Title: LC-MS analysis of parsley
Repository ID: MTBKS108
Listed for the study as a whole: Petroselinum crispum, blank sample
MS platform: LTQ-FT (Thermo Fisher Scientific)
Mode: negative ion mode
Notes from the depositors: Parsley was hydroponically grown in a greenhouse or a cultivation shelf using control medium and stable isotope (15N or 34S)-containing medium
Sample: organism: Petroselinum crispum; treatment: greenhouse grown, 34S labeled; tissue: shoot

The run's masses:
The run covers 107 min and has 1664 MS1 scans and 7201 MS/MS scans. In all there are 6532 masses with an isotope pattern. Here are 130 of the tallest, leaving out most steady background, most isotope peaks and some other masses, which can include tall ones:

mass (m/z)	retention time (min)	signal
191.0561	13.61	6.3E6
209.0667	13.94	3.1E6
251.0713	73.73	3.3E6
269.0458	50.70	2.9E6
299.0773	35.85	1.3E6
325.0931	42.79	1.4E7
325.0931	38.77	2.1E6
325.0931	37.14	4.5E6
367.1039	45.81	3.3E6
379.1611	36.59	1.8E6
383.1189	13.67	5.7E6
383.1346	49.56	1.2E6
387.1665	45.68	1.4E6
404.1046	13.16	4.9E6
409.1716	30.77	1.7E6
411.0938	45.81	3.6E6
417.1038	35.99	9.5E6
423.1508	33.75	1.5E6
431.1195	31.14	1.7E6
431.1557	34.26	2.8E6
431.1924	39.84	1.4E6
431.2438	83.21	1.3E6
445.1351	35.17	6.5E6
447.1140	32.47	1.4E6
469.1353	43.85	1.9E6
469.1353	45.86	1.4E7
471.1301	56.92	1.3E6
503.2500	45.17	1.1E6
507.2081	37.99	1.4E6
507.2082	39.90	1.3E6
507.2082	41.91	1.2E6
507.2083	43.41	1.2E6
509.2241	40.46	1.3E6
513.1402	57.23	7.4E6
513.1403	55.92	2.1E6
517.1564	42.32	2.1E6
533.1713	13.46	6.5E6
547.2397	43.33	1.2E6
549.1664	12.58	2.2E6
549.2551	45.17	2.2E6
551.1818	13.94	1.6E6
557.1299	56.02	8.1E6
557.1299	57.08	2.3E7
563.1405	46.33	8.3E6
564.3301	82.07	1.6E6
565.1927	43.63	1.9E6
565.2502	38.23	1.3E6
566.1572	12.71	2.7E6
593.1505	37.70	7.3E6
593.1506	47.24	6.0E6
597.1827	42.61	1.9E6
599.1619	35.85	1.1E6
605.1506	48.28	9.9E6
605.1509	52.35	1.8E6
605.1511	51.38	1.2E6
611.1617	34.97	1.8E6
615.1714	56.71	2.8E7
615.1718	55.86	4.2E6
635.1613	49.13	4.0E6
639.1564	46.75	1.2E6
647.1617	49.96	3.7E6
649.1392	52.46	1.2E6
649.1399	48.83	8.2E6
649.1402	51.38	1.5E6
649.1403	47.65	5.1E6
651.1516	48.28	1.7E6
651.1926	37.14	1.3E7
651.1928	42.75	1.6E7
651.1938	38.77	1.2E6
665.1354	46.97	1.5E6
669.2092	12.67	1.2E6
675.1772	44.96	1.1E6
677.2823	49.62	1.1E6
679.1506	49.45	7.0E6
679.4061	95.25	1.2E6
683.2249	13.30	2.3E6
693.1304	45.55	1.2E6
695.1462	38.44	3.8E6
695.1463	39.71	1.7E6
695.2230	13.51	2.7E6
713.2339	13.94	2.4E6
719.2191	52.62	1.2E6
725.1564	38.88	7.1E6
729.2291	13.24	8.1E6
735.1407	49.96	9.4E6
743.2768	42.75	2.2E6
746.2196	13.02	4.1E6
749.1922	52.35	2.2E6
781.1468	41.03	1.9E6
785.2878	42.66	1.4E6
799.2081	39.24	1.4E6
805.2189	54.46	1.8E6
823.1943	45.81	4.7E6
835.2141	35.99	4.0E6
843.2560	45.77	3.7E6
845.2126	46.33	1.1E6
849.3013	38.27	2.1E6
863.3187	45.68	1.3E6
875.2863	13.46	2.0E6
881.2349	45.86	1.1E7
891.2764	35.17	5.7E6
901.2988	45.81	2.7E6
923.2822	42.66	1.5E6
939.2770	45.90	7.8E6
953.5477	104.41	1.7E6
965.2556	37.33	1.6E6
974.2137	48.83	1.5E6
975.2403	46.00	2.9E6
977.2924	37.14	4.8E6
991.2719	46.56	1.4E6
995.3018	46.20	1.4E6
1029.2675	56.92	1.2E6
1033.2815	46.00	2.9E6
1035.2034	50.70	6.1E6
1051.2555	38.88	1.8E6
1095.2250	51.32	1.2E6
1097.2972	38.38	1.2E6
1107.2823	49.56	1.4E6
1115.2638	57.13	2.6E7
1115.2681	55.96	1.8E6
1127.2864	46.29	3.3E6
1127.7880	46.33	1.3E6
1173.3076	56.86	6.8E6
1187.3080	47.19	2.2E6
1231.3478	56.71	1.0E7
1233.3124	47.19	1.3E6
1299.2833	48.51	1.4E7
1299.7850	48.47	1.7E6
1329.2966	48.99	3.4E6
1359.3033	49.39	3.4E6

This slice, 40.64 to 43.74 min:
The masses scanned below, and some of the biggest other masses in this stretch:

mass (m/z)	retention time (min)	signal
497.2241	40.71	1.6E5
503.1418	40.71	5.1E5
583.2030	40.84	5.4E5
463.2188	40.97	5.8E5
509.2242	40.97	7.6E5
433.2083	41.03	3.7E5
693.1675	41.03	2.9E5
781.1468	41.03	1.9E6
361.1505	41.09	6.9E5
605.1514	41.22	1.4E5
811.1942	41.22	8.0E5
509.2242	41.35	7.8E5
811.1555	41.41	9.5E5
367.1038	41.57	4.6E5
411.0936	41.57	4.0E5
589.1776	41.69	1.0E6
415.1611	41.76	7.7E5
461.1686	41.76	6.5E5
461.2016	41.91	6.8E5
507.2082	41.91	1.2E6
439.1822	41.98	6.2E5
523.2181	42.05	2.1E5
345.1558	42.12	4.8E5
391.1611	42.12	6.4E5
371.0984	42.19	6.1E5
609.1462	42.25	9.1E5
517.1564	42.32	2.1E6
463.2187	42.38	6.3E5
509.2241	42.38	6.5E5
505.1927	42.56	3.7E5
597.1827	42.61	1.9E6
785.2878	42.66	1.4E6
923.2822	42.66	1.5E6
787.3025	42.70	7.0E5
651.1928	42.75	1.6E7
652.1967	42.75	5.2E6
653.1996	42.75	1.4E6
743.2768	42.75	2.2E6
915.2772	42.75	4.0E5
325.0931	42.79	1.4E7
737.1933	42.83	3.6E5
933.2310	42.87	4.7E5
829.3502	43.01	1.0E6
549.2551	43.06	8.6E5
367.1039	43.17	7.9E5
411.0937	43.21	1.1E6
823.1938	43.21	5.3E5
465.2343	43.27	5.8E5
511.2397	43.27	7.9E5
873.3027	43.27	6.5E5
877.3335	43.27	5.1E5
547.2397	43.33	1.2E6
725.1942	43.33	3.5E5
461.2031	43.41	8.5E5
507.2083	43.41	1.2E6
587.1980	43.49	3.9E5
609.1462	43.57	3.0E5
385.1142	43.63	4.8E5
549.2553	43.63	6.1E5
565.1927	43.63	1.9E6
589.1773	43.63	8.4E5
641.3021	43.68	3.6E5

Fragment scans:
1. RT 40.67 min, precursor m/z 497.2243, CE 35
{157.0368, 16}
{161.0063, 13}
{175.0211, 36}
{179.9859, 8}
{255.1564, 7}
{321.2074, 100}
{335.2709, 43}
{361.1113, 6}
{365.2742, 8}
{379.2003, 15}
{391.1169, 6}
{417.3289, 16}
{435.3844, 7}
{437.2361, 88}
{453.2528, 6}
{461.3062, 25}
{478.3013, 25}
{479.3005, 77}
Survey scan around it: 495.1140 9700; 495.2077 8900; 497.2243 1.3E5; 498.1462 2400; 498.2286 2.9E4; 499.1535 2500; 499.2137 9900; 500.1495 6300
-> Ion formula probably C21H37O13-. A better scan would help confirm this. Much of the strong signal is not assigned to this ion.

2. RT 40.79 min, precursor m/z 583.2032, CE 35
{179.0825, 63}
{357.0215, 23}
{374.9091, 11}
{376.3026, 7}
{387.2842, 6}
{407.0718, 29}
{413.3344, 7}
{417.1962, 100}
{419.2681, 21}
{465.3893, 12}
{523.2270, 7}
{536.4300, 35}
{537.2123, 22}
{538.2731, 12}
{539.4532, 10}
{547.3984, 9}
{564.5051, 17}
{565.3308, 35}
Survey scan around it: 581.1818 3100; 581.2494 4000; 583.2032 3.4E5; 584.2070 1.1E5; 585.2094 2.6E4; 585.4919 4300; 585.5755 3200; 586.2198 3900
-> Ion formula probably C27H35O14-. A better scan would help confirm this. Much of the strong signal is not assigned to this ion.

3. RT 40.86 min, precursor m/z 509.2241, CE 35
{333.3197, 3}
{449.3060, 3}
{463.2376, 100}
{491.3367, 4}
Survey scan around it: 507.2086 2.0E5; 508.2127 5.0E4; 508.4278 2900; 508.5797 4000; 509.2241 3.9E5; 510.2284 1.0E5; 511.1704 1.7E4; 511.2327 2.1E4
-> Ion formula probably C22H37O13-. This ion alone may not settle the call. Much of the strong signal is not assigned to this ion.

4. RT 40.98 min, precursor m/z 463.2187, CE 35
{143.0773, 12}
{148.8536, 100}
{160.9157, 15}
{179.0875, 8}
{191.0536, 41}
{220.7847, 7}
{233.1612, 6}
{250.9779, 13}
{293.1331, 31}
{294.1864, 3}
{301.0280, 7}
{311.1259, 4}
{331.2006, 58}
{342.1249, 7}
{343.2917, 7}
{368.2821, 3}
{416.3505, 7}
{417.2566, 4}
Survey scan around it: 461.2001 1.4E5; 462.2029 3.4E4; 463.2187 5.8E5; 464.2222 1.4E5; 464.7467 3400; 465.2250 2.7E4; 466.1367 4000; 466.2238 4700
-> Ion formula probably C21H35O11-. A better scan would help confirm this. Much of the strong signal is not assigned to this ion.

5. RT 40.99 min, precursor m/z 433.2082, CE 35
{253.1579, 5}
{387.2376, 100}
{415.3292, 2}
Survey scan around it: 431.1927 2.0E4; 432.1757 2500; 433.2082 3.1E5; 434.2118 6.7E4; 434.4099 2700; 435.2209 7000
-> Ion formula C20H33O10-; adduct and structure open. A better scan would help confirm this. Much of the strong signal is not assigned to this ion.

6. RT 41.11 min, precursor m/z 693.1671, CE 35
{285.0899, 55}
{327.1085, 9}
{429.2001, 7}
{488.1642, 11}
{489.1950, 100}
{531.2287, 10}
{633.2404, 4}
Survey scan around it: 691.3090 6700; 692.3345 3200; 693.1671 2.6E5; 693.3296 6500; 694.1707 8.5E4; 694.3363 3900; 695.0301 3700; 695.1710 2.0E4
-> Ranked ion formulas (unconfirmed): C23H39N2O18P2- 0.42.

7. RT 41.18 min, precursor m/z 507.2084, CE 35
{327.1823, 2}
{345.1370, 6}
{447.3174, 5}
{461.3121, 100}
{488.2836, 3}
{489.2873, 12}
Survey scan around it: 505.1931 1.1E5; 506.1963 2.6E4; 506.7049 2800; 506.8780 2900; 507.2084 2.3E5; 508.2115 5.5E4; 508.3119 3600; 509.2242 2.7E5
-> Ion formula probably C22H35O13-. This ion alone may not settle the call. Much of the strong signal is not assigned to this ion.

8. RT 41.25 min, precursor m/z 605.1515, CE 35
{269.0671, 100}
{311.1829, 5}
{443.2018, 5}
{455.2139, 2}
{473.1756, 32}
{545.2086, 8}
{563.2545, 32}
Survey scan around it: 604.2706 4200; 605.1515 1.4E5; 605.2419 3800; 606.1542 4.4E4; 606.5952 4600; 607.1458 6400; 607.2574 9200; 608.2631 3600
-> Ion formula probably C28H29O15-. (p = 0.78).
Peaks:
  269.0671 C12H13O7-

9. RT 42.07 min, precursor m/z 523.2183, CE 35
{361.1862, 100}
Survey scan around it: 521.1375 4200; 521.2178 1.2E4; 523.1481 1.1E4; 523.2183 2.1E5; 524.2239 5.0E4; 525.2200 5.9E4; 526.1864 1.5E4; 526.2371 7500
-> Ion formula C26H35O11-; adduct and structure open. (p = 0.90).
Peaks:
  361.1862 C17H29O8-

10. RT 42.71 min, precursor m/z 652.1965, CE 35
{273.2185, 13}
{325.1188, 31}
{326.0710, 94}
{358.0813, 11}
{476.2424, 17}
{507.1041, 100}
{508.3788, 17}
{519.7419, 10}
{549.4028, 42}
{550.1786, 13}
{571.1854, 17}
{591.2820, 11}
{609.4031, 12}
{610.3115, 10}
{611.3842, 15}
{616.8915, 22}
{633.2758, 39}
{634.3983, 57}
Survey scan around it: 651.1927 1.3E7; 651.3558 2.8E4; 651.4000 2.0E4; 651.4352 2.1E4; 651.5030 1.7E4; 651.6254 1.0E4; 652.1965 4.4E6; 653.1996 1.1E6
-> Ion formula probably C30H35O16-. What was isolated is the M+1 isotope of that ion.

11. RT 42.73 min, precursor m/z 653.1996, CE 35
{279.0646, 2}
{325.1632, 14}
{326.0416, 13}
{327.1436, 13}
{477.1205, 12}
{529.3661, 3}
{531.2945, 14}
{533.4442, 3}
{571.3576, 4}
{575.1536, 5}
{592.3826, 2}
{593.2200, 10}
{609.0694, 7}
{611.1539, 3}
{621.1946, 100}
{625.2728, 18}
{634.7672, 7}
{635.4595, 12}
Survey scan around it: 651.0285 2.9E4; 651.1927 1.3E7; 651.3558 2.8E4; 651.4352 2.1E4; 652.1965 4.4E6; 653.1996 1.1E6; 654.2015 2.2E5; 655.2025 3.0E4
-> Ion formula probably C30H35O16-. What was isolated is the M+2 isotope of that ion.

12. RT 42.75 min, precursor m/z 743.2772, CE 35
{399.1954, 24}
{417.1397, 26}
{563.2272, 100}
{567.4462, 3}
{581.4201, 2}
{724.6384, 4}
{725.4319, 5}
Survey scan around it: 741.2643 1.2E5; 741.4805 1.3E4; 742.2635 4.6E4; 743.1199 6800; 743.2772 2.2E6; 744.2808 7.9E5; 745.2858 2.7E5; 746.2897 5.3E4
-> Ion formula probably C34H47O18-. (p = 0.57).
Peaks:
  563.2272 C32H35O9-
  417.1397 C18H25O11-
  399.1954 C27H27O3-

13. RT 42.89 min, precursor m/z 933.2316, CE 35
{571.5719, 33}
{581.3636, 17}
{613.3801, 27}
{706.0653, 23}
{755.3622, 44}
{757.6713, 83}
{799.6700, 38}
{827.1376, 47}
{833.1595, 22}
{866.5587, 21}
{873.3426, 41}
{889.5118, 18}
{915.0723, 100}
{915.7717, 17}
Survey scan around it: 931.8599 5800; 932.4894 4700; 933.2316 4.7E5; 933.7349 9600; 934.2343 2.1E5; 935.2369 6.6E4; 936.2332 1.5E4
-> Ion formula probably C42H45O24-. A better scan would help confirm this. Much of the strong signal is not assigned to this ion.

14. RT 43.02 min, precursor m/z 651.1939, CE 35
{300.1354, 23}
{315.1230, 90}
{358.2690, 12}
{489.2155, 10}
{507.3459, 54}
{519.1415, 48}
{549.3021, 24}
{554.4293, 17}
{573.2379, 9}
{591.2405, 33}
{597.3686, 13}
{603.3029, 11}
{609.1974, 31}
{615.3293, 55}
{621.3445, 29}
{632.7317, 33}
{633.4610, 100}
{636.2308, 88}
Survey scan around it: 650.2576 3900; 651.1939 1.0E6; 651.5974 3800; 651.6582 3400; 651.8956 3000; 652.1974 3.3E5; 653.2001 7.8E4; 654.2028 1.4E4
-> Ion formula probably C30H35O16-. Much of the strong signal is not assigned to this ion.

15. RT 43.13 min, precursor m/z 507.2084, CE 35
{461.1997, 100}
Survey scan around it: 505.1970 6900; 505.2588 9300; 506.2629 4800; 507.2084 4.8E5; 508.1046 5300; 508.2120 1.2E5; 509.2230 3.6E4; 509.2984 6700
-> Ion formula C22H35O13-; adduct and structure open. A better scan would help confirm this.

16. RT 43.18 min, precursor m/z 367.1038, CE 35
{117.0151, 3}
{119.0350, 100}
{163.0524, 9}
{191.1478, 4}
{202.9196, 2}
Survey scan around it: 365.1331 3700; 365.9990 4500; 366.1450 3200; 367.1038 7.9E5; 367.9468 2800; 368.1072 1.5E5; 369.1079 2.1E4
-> Ion formula probably C17H19O9-. This ion alone may not settle the call. (p = 0.71).
Peaks:
  119.0350 C4H7O4-

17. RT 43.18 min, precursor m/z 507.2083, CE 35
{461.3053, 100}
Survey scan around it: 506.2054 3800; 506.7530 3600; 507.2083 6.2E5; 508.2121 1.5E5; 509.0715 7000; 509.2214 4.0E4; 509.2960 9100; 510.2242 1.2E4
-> Ion formula probably C22H35O13-. A better scan would help confirm this. Much of the strong signal is not assigned to this ion.

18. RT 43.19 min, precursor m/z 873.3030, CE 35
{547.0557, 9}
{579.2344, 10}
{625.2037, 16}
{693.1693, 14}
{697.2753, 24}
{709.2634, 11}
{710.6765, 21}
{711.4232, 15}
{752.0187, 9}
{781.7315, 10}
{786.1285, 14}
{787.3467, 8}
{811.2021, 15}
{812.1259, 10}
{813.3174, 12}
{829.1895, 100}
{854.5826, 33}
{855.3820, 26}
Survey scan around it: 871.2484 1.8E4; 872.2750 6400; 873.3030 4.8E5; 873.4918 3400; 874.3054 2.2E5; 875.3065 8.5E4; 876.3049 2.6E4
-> Ion formula probably C39H53O22-. A better scan would help confirm this. Much of the strong signal is not assigned to this ion.

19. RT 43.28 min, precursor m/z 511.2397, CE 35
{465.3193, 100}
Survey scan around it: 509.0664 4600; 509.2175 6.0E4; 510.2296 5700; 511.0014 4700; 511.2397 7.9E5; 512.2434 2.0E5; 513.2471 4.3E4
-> Ion formula probably C22H39O13-. This ion alone may not settle the call. Much of the strong signal is not assigned to this ion.

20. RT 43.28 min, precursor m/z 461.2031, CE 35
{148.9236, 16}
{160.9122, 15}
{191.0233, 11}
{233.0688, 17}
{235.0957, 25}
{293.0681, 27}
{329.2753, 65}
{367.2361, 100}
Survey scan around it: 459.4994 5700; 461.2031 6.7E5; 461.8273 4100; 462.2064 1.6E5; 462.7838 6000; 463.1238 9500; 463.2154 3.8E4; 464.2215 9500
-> Ion formula probably C21H33O11-. This ion alone may not settle the call. Much of the strong signal is not assigned to this ion.

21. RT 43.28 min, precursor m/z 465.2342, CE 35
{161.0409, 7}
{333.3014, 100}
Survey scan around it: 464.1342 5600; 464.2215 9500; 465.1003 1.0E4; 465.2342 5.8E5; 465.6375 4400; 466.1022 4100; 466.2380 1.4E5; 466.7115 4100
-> Ion formula probably C21H37O11-. Much of the strong signal is not assigned to this ion.

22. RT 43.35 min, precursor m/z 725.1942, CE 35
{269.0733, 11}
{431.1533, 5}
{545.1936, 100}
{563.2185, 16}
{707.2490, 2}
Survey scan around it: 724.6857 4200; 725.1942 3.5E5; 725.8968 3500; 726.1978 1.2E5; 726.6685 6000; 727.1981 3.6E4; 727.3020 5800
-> Ion formula C32H37O19-; adduct and structure open. A better scan would help confirm this. Much of the strong signal is not assigned to this ion.

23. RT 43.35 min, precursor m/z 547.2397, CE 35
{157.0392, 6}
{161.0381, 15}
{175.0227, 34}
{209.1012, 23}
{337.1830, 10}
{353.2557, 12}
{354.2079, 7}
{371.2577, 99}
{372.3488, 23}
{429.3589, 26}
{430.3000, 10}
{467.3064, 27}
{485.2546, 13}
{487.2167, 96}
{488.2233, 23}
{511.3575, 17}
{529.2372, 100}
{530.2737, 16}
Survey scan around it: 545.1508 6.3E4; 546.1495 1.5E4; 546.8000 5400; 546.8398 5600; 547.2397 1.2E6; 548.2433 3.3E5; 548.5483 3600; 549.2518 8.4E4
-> Ion formula probably C25H39O13-.

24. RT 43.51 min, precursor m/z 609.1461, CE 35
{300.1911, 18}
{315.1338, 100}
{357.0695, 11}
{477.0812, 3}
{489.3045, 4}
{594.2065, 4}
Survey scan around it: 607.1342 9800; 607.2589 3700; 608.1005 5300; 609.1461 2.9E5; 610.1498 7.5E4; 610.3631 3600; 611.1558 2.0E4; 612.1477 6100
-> Ion formula C27H29O16-; adduct and structure open. A better scan would help confirm this. Much of the strong signal is not assigned to this ion.

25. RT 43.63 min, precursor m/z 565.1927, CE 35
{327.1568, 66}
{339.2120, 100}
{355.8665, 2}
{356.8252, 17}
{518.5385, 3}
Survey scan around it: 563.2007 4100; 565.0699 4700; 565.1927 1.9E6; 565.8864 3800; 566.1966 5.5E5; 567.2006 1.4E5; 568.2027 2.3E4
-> Ranked ion formulas (unconfirmed): C35H28F3N2S- 0.49.

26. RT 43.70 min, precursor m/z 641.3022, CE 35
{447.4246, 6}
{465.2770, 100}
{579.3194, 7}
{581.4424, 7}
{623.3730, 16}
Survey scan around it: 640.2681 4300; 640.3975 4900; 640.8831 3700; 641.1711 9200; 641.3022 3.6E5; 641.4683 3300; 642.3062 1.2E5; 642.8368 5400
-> Ranked ion formulas (unconfirmed): C39H43F2N2O2S- 0.38; C36H44F3N2O3S- 0.36.

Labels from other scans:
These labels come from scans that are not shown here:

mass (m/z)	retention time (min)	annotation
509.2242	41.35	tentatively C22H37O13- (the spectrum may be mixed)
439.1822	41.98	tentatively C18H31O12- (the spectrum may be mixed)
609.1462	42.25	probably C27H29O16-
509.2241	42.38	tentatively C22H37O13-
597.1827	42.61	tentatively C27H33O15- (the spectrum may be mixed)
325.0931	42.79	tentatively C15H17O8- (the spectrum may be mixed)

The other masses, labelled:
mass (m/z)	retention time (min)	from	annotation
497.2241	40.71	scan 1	tentatively C21H37O13- (the spectrum may be mixed)
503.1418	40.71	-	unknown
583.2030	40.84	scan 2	tentatively C27H35O14- (the spectrum may be mixed)
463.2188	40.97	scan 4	tentatively C21H35O11- (the spectrum may be mixed)
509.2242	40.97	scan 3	tentatively C22H37O13- (the spectrum may be mixed)
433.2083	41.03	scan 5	probably C20H33O10- (the spectrum may be mixed)
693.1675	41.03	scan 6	unknown
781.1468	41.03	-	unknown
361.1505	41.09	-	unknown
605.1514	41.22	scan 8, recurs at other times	tentatively C28H29O15- (perhaps background, or a peak's tail)
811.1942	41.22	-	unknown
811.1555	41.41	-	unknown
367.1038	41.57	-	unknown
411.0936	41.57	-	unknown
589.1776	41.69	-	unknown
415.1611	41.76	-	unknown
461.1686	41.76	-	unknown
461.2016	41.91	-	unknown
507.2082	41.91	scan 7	tentatively C22H35O13- (the spectrum may be mixed)
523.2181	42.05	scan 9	C26H35O11-
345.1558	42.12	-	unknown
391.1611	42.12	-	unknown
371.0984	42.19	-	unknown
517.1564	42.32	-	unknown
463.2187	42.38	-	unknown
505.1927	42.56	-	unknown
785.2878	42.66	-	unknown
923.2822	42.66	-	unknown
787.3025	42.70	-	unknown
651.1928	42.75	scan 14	tentatively C30H35O16- (the spectrum may be mixed)
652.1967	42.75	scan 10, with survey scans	probably an isotope peak of 651.1928
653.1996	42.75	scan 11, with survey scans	probably an isotope peak of 651.1928
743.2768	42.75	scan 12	tentatively C34H47O18-
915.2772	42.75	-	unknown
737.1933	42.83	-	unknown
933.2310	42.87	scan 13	tentatively C42H45O24- (the spectrum may be mixed)
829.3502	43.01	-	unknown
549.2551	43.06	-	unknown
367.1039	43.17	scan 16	tentatively C17H19O9-
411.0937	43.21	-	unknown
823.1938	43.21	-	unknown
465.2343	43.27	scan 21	tentatively C21H37O11- (the spectrum may be mixed)
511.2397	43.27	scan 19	tentatively C22H39O13- (the spectrum may be mixed)
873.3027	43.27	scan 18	tentatively C39H53O22- (the spectrum may be mixed)
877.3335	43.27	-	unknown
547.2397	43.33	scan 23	tentatively C25H39O13-
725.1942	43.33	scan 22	probably C32H37O19- (the spectrum may be mixed)
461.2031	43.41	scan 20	tentatively C21H33O11- (the spectrum may be mixed)
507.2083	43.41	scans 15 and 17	probably C22H35O13-
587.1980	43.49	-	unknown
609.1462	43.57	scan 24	probably C27H29O16- (the spectrum may be mixed)
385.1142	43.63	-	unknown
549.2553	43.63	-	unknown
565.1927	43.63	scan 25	unknown
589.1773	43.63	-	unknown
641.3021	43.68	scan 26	unknown